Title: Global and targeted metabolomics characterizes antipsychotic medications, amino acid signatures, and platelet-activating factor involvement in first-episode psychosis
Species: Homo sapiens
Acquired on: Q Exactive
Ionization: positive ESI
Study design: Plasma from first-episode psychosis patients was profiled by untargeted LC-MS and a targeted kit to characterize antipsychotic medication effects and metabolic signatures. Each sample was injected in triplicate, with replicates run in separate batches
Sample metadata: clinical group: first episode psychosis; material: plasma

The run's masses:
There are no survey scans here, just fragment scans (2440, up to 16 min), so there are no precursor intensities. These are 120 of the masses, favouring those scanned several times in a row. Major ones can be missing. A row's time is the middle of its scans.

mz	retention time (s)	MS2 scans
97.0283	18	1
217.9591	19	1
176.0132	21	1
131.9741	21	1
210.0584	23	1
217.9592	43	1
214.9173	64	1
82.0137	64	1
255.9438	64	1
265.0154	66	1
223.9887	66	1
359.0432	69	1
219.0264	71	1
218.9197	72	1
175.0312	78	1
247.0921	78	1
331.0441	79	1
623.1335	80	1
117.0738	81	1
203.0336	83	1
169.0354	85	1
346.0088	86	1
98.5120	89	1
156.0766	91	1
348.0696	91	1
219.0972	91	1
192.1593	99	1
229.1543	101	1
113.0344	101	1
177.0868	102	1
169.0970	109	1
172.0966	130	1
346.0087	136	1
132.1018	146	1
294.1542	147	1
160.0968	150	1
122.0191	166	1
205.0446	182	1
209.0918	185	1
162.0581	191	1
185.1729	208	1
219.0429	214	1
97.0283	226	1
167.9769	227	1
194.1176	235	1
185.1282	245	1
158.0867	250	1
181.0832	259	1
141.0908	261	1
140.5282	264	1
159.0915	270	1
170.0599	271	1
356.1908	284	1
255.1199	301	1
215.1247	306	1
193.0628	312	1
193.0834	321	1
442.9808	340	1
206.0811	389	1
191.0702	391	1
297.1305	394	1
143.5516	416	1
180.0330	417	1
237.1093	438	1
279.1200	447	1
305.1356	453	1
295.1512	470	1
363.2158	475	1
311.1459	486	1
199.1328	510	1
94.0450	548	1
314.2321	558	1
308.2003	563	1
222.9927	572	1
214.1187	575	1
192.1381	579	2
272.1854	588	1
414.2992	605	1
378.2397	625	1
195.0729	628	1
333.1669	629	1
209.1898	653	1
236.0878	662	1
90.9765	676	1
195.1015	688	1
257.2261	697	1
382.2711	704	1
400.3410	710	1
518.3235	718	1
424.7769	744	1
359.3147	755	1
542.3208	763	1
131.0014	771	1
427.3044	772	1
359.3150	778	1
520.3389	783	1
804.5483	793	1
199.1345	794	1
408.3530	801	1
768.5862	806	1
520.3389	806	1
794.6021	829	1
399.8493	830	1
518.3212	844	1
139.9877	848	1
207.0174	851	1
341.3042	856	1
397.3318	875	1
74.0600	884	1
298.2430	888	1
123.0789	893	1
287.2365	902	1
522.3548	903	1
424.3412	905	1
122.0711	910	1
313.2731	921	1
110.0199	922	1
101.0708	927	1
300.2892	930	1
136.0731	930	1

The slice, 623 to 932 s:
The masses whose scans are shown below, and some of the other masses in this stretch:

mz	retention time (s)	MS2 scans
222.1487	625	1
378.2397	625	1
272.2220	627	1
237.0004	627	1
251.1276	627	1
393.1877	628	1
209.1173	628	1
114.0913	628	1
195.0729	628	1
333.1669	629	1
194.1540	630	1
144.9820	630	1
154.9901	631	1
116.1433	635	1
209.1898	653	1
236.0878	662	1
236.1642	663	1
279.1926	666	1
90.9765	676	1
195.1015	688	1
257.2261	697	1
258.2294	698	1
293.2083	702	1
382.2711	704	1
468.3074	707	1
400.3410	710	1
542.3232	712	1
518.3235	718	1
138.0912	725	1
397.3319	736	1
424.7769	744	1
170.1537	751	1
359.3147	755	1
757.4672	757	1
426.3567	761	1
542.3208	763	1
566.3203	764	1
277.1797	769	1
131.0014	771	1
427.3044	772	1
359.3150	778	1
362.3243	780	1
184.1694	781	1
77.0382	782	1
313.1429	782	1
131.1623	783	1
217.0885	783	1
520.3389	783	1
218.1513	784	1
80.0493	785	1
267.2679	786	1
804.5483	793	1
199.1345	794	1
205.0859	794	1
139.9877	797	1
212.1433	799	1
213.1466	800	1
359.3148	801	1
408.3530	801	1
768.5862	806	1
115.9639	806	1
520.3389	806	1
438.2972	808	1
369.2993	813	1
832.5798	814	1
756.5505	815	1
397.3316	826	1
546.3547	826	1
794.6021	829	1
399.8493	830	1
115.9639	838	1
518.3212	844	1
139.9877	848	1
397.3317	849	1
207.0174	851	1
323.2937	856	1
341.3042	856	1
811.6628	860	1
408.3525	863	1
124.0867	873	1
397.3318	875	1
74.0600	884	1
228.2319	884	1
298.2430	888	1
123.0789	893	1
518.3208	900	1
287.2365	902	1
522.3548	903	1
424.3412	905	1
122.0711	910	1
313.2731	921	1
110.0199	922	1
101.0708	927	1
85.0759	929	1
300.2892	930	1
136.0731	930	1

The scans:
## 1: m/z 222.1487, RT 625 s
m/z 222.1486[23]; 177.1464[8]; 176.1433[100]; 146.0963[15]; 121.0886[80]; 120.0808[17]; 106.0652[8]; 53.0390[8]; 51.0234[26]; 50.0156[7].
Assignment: Ion formula C13H20NO2+; adduct and structure open. Class: Carboxylic acids and derivatives.
Peaks:
- 222.1486 C13H20NO2+ precursor
- 176.1433 C12H18N+ (loss of CH2O2)
- 146.0963 C10H12N+ (loss of C3H8O2)
- 121.0886 C8H11N+•
- 120.0808 C8H10N+
- 106.0652 C7H8N+
- 53.0390 C4H5+
- 51.0234 C4H3+

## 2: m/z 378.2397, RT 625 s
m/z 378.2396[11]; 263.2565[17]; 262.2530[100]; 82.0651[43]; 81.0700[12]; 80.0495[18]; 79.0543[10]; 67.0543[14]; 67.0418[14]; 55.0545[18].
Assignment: Ion formula C18H37NO5P+; adduct and structure open. Class: Organic phosphoric acids and derivatives.
Peaks:
- 378.2396 C18H37NO5P+ precursor
- 82.0651 C5H8N+
- 81.0700 C6H9+
- 80.0495 C5H6N+
- 79.0543 C6H7+
- 67.0543 C5H7+
- 55.0545 C4H7+

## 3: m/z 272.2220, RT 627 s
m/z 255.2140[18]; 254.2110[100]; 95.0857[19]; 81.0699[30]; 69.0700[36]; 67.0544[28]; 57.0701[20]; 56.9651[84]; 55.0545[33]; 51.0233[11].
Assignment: Ion formula C15H30NO3+; adduct and structure open.
Peaks:
- 254.2110 C15H28NO2+ (loss of H2O)
- 95.0857 C7H11+
- 81.0699 C6H9+
- 69.0700 C5H9+
- 67.0544 C5H7+
- 57.0701 C4H9+
- 55.0545 C4H7+
- 51.0233 C4H3+

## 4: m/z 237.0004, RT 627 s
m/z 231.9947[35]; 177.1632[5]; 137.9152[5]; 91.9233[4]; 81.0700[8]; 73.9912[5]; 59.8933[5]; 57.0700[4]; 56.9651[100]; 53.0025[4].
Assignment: Reads as calcium adduct ion (CaC8H9N2O2S+).

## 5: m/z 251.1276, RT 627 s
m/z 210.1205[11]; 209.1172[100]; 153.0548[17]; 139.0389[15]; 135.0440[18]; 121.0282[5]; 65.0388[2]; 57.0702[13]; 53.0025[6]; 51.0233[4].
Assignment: Likely formula C14H18O4 ([M+H]+, ion C14H19O4+).
Peaks:
- 209.1172 C12H17O3+ (loss of C2H2O)
- 153.0548 C8H9O3+ (loss of C6H10O)
- 139.0389 C7H7O3+
- 135.0440 C8H7O2+
- 121.0282 C7H5O2+
- 57.0702 C4H9+
- 53.0025 C3HO+

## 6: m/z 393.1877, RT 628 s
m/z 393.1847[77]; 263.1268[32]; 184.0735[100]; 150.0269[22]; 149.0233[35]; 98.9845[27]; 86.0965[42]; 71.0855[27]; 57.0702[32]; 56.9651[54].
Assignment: Small ions: 86.0965 C5H12N+, 71.0855 C5H11+, 57.0702 C4H9+. Formula: undetermined. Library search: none.

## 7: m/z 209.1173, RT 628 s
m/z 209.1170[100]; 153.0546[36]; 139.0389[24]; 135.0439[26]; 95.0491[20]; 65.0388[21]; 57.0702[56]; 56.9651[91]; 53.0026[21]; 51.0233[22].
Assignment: Tentative composition C12H17O3+.
Peaks:
- 209.1170 C12H17O3+ precursor
- 153.0546 C8H9O3+ (loss of C4H8)
- 139.0389 C7H7O3+ (loss of C5H10)
- 135.0439 C8H7O2+ (loss of C4H10O)
- 95.0491 C6H7O+
- 65.0388 C5H5+
- 57.0702 C4H9+
- 53.0026 C3HO+
- 51.0233 C4H3+

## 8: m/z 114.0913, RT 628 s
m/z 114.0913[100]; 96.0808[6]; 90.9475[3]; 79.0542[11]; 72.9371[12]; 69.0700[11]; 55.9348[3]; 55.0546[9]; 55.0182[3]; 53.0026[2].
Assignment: Ion formula C6H12NO+; adduct and structure open.
Peaks:
- 114.0913 C6H12NO+ precursor
- 96.0808 C6H10N+ (loss of H2O)
- 79.0542 C6H7+ (loss of H2O + NH3)
- 69.0700 C5H9+ (loss of CH3NO)
- 55.0546 C4H7+ (loss of C2H5NO)
- 55.0182 C3H3O+ (loss of C3H9N)
- 53.0026 C3HO+

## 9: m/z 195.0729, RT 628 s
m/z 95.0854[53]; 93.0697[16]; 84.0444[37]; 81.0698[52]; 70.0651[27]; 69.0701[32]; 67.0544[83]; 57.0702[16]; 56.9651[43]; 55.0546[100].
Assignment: Small ions: 84.0444 C4H6NO+, 70.0651 C4H8N+, 69.0701 C5H9+, 67.0544 C5H7+, 57.0702 C4H9+, 55.0546 C4H7+. Commonly read as 84.0444 (glutamate or glutamine fragment), 70.0651 (proline immonium), though other structures fit. Formula: undetermined. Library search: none.

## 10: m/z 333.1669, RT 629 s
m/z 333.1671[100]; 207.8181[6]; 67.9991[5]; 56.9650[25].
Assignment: Ion formula C17H26NaO5+; adduct and structure open. This ion alone may not settle the call.

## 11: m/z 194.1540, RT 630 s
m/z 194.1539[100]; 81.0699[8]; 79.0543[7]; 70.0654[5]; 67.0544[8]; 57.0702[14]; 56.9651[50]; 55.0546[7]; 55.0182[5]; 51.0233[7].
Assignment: Tentative composition C12H20NO+.
Peaks:
- 194.1539 C12H20NO+ precursor
- 81.0699 C6H9+
- 79.0543 C6H7+
- 70.0654 C4H8N+
- 67.0544 C5H7+
- 57.0702 C4H9+
- 55.0546 C4H7+
- 55.0182 C3H3O+
- 51.0233 C4H3+

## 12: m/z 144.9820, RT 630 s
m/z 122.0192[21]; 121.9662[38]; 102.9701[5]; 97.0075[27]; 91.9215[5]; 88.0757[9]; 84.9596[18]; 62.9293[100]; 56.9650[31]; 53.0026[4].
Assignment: Likely inorganic or metal-containing ion. A better scan would help confirm this.

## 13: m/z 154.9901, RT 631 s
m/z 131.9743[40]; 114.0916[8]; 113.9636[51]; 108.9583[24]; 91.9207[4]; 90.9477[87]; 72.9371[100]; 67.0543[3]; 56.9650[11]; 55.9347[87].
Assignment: Likely inorganic or metal-containing ion.

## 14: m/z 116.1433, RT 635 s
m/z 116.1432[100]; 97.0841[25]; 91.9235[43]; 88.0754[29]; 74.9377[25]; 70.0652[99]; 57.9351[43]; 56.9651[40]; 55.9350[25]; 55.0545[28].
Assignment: Tentative composition C7H18N+. A better scan would help confirm this.

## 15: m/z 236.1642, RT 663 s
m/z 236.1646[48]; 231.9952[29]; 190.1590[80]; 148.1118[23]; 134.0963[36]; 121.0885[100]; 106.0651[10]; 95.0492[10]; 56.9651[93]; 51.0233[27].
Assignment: Likely formula C14H21NO2 ([M+H]+, ion C14H22NO2+). Class: Carboxylic acids and derivatives.
Possible structures for C14H21NO2 [M+H]+ (probability):
- 2-(2,6-dimethylanilino)-4-methylpentanoic acid, Cc1cccc(C)c1NC(CC(C)C)C(=O)O, p=24%
- 2-(3,5-dimethylanilino)-4-methylpentanoic acid, Cc1cc(C)cc(NC(CC(C)C)C(=O)O)c1, p=4%
- none of these, p=72%
Peaks:
- 236.1646 C14H22NO2+ precursor
- 190.1590 C13H20N+ (loss of CH2O2)
- 148.1118 C10H14N+ (loss of C4H8O2)
- 134.0963 C9H12N+
- 121.0885 C8H11N+•
- 106.0651 C7H8N+
- 95.0492 C6H7O+
- 51.0233 C4H3+

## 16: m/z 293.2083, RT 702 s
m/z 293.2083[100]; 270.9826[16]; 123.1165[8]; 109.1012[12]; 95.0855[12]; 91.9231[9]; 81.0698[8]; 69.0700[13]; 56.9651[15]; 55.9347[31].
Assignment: Small ions: 123.1165 C9H15+, 109.1012 C8H13+, 95.0855 C7H11+, 81.0698 C6H9+, 69.0700 C5H9+. Formula: undetermined. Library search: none.

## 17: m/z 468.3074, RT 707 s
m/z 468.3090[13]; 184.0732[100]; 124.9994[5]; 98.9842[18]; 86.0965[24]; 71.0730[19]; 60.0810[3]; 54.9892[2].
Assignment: Level 3: C22H46NO7P | [M+H]+ | LPC 14:0 or isomer. Compound class: lysophosphatidylcholine.
Peaks:
- 468.3090 C22H47NO7P+ precursor
- 184.0732 C5H15NO4P+
- 124.9994 C2H6O4P+
- 98.9842 H4O4P+
- 86.0965 C5H12N+
- 60.0810 C3H10N+

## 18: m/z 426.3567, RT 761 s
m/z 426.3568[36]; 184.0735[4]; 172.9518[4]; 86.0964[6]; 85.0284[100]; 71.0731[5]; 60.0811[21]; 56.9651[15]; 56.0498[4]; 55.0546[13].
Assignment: Ion formula C25H48NO4+; adduct and structure open. Class: Fatty Acyls.
Peaks:
- 426.3568 C25H48NO4+ precursor
- 86.0964 C5H12N+
- 85.0284 C4H5O2+
- 60.0811 C3H10N+
- 56.0498 C3H6N+
- 55.0546 C4H7+

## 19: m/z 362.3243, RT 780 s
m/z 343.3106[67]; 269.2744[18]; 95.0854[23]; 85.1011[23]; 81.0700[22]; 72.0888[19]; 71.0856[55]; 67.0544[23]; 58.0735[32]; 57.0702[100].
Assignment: Small ions: 95.0854 C7H11+, 85.1011 C6H13+, 81.0700 C6H9+, 71.0856 C5H11+, 67.0544 C5H7+, 57.0702 C4H9+. Formula: undetermined. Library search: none.

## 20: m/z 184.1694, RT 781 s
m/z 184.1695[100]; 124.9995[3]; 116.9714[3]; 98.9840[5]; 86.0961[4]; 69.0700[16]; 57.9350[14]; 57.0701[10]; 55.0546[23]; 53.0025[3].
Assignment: Ion formula C11H22NO+; adduct and structure open. A better scan would help confirm this.
Peaks:
- 184.1695 C11H22NO+ precursor
- 86.0961 C5H12N+ (loss of C6H10O)
- 69.0700 C5H9+
- 57.0701 C4H9+
- 55.0546 C4H7+
- 53.0025 C3HO+

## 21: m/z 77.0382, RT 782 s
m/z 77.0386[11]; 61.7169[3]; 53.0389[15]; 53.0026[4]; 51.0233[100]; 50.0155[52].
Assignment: Tentative composition C6H5+.
Peaks:
- 77.0386 C6H5+ precursor
- 51.0233 C4H3+ (loss of C2H2)
- 50.0155 C4H2+•

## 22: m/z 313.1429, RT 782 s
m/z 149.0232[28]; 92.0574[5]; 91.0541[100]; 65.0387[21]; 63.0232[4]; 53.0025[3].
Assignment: Likely Benzyl butyl phthalate, CCCCOC(=O)c1ccccc1C(=O)OCc1ccccc1 or a close isomer (C19H20O4, [M+H]+). Class: Benzene and substituted derivatives.
Peaks:
- 149.0232 C8H5O3+
- 91.0541 C7H7+
- 65.0387 C5H5+

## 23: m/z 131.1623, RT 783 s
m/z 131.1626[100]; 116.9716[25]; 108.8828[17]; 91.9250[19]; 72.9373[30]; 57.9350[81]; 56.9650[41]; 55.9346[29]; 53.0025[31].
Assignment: Likely inorganic or metal-containing ion. A better scan would help confirm this.

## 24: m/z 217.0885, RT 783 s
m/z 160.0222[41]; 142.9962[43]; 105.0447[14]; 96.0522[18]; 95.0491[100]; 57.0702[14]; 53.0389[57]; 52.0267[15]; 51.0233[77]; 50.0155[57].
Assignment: Small ions: 95.0491 C6H7O+, 57.0702 C4H9+, 53.0389 C4H5+, 51.0233 C4H3+. Tentative formulas, best first: C10H17O3S+, score 0.23. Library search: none.

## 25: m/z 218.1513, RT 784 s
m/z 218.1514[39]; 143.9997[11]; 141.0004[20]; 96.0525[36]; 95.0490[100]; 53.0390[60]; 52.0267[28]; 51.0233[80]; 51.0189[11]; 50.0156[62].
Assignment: Likely formula C12H21NO ([M+Na]+, ion C12H21NNaO+). This ion alone may not settle the call.
Peaks:
- 218.1514 C12H21NNaO+ precursor
- 95.0490 C6H7O+
- 53.0390 C4H5+
- 51.0233 C4H3+
- 50.0156 C4H2+•

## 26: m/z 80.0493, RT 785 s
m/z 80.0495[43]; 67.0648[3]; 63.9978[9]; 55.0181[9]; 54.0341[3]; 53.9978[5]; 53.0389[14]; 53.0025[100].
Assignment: Ion formula C5H6N+; adduct and structure open. A better scan would help confirm this. Much of the strong signal is not assigned to this ion.

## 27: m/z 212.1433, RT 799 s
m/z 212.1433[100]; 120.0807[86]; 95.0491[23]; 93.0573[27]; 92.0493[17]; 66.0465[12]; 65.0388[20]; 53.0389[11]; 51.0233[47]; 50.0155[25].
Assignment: Ion formula C15H18N+; adduct and structure open. Class: Benzene and substituted derivatives.
Peaks:
- 212.1433 C15H18N+ precursor
- 120.0807 C8H10N+ (loss of C7H8)
- 93.0573 C6H7N+•
- 92.0493 C6H6N+
- 65.0388 C5H5+
- 53.0389 C4H5+
- 51.0233 C4H3+
- 50.0155 C4H2+•

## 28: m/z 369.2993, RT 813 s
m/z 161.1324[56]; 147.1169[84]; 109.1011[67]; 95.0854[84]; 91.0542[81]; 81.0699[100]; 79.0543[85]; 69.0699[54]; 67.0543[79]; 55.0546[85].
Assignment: Ion formula C22H41O4+; adduct and structure open.
Peaks:
- 161.1324 C12H17+
- 147.1169 C11H15+
- 109.1011 C8H13+
- 95.0854 C7H11+
- 91.0542 C7H7+
- 81.0699 C6H9+
- 79.0543 C6H7+
- 69.0699 C5H9+
- 67.0543 C5H7+
- 55.0546 C4H7+

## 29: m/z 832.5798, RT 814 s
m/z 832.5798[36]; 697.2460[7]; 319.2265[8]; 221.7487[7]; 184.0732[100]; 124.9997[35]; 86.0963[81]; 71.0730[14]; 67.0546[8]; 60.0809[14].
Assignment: Ion formula C46H84NNaO8P+; adduct and structure open. Class: Glycerophospholipids. This ion alone may not settle the call.
Peaks:
- 832.5798 C46H84NNaO8P+ precursor
- 319.2265 C20H31O3+
- 86.0963 C5H12N+
- 67.0546 C5H7+
- 60.0809 C3H10N+

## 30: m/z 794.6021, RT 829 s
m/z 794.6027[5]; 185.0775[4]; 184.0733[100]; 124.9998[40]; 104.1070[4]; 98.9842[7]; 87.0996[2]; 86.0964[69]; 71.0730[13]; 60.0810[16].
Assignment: [M+H]+ of PC O-38:5, C46H84NO7P.
Peaks:
- 794.6027 C46H85NO7P+ precursor
- 184.0733 C5H15NO4P+
- 124.9998 C2H6O4P+
- 104.1070 C5H14NO+
- 98.9842 H4O4P+
- 86.0964 C5H12N+
- 60.0810 C3H10N+

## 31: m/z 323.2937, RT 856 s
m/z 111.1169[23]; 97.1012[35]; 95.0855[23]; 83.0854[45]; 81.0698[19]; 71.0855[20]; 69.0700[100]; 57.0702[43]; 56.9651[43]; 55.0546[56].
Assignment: Small ions: 111.1169 C8H15+, 97.1012 C7H13+, 95.0855 C7H11+, 83.0854 C6H11+, 81.0698 C6H9+, 71.0855 C5H11+, 69.0700 C5H9+, 57.0702 C4H9+, 55.0546 C4H7+. Formula: undetermined. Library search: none.

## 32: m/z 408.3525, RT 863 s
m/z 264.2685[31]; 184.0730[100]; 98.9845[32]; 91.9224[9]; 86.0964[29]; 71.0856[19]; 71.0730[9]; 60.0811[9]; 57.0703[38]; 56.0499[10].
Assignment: Small ions: 86.0964 C5H12N+, 71.0856 C5H11+, 60.0811 C3H10N+, 57.0703 C4H9+, 56.0499 C3H6N+. Formula: undetermined. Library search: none.

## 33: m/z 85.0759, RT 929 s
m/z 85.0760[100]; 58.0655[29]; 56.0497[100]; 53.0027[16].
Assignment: Ion formula C4H9N2+; adduct and structure open.
Peaks:
- 85.0760 C4H9N2+ precursor
- 58.0655 C3H8N+ (loss of HCN)
- 56.0497 C3H6N+ (loss of CH3N)

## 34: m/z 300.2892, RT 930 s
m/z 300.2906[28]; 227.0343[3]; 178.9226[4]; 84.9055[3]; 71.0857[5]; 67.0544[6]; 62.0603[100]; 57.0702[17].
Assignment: Fragments are those of a N-acylethanolamine. Mass fits NAE 16:0, C18H37NO2, as [M+H]+. The spectrum gives chain length, not branching or attachment site.
Peaks:
- 300.2906 C18H38NO2+ precursor
- 71.0857 C5H11+
- 67.0544 C5H7+
- 62.0603 C2H8NO+
- 57.0702 C4H9+

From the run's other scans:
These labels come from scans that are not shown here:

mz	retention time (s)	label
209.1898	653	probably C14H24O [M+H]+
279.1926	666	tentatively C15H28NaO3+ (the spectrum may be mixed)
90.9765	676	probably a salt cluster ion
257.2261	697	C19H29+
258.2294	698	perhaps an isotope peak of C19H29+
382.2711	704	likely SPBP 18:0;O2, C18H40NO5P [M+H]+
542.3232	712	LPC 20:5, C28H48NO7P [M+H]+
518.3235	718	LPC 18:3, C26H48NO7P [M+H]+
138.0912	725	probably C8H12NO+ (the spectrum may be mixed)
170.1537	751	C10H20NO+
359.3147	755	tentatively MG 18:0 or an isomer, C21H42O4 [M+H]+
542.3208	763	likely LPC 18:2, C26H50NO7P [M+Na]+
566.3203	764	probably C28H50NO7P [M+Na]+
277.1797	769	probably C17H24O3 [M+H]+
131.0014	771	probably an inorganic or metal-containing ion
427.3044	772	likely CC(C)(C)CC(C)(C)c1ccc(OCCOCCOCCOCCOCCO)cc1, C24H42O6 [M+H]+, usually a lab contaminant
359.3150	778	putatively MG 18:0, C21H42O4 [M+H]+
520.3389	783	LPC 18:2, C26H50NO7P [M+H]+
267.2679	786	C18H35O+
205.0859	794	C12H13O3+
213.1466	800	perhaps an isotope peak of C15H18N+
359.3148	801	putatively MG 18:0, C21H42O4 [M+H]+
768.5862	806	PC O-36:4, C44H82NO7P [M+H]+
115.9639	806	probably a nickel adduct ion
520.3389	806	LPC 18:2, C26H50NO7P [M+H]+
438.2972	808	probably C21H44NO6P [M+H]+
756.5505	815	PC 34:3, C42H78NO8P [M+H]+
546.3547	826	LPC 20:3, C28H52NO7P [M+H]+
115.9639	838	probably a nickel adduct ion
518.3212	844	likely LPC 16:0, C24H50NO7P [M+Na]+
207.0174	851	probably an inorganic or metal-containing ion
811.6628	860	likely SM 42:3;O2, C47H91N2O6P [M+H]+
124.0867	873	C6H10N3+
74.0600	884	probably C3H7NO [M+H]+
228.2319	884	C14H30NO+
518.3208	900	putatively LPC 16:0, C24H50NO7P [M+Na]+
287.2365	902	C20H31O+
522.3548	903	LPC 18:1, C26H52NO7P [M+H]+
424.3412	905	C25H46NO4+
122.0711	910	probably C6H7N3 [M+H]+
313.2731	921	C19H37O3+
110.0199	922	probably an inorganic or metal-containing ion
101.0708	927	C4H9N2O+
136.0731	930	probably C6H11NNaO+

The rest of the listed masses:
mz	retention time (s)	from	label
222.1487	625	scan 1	C13H20NO2+
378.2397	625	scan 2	C18H37NO5P+
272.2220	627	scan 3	C15H30NO3+
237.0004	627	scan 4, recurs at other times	probably a calcium adduct ion (perhaps background, or a peak's tail)
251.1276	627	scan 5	probably C14H18O4 [M+H]+
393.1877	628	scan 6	unknown
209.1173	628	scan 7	tentatively C12H17O3+
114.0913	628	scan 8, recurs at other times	C6H12NO+ (perhaps background, or a peak's tail)
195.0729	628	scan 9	unknown
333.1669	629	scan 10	probably C17H26NaO5+
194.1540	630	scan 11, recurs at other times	tentatively C12H20NO+ (perhaps background, or a peak's tail)
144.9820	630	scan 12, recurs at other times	probably an inorganic or metal-containing ion (perhaps background, or a peak's tail)
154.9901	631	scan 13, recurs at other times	probably an inorganic or metal-containing ion (perhaps background, or a peak's tail)
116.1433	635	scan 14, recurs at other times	tentatively C7H18N+ (perhaps background, or a peak's tail)
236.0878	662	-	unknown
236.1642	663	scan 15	probably C14H21NO2 [M+H]+
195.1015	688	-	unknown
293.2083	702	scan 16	unknown
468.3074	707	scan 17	tentatively LPC 14:0 or an isomer, C22H46NO7P [M+H]+
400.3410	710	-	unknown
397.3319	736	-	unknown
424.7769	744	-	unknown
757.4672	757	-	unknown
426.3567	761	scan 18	C25H48NO4+
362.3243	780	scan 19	unknown
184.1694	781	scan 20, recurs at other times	probably C11H22NO+ (perhaps background, or a peak's tail)
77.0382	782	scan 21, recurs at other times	tentatively C6H5+ (perhaps background, or a peak's tail)
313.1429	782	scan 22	likely Benzyl butyl phthalate or an isomer, C19H20O4 [M+H]+, usually a lab contaminant
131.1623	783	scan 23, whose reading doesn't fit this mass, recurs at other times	unknown (perhaps background, or a peak's tail)
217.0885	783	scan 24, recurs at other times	unknown (perhaps background, or a peak's tail)
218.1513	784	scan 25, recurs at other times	probably C12H21NO [M+Na]+ (perhaps background, or a peak's tail)
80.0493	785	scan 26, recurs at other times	probably C5H6N+ (the spectrum may be mixed) (perhaps background, or a peak's tail)
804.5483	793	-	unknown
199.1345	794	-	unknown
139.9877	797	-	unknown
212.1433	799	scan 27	C15H18N+
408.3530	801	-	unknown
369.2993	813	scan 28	C22H41O4+
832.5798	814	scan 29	probably C46H84NNaO8P+
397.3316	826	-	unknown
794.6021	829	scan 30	PC O-38:5, C46H84NO7P [M+H]+
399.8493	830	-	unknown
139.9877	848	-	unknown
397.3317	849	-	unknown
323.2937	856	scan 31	unknown
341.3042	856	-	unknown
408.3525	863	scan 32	unknown
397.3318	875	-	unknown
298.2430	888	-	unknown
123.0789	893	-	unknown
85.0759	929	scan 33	C4H9N2+
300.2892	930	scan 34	NAE 16:0, C18H37NO2 [M+H]+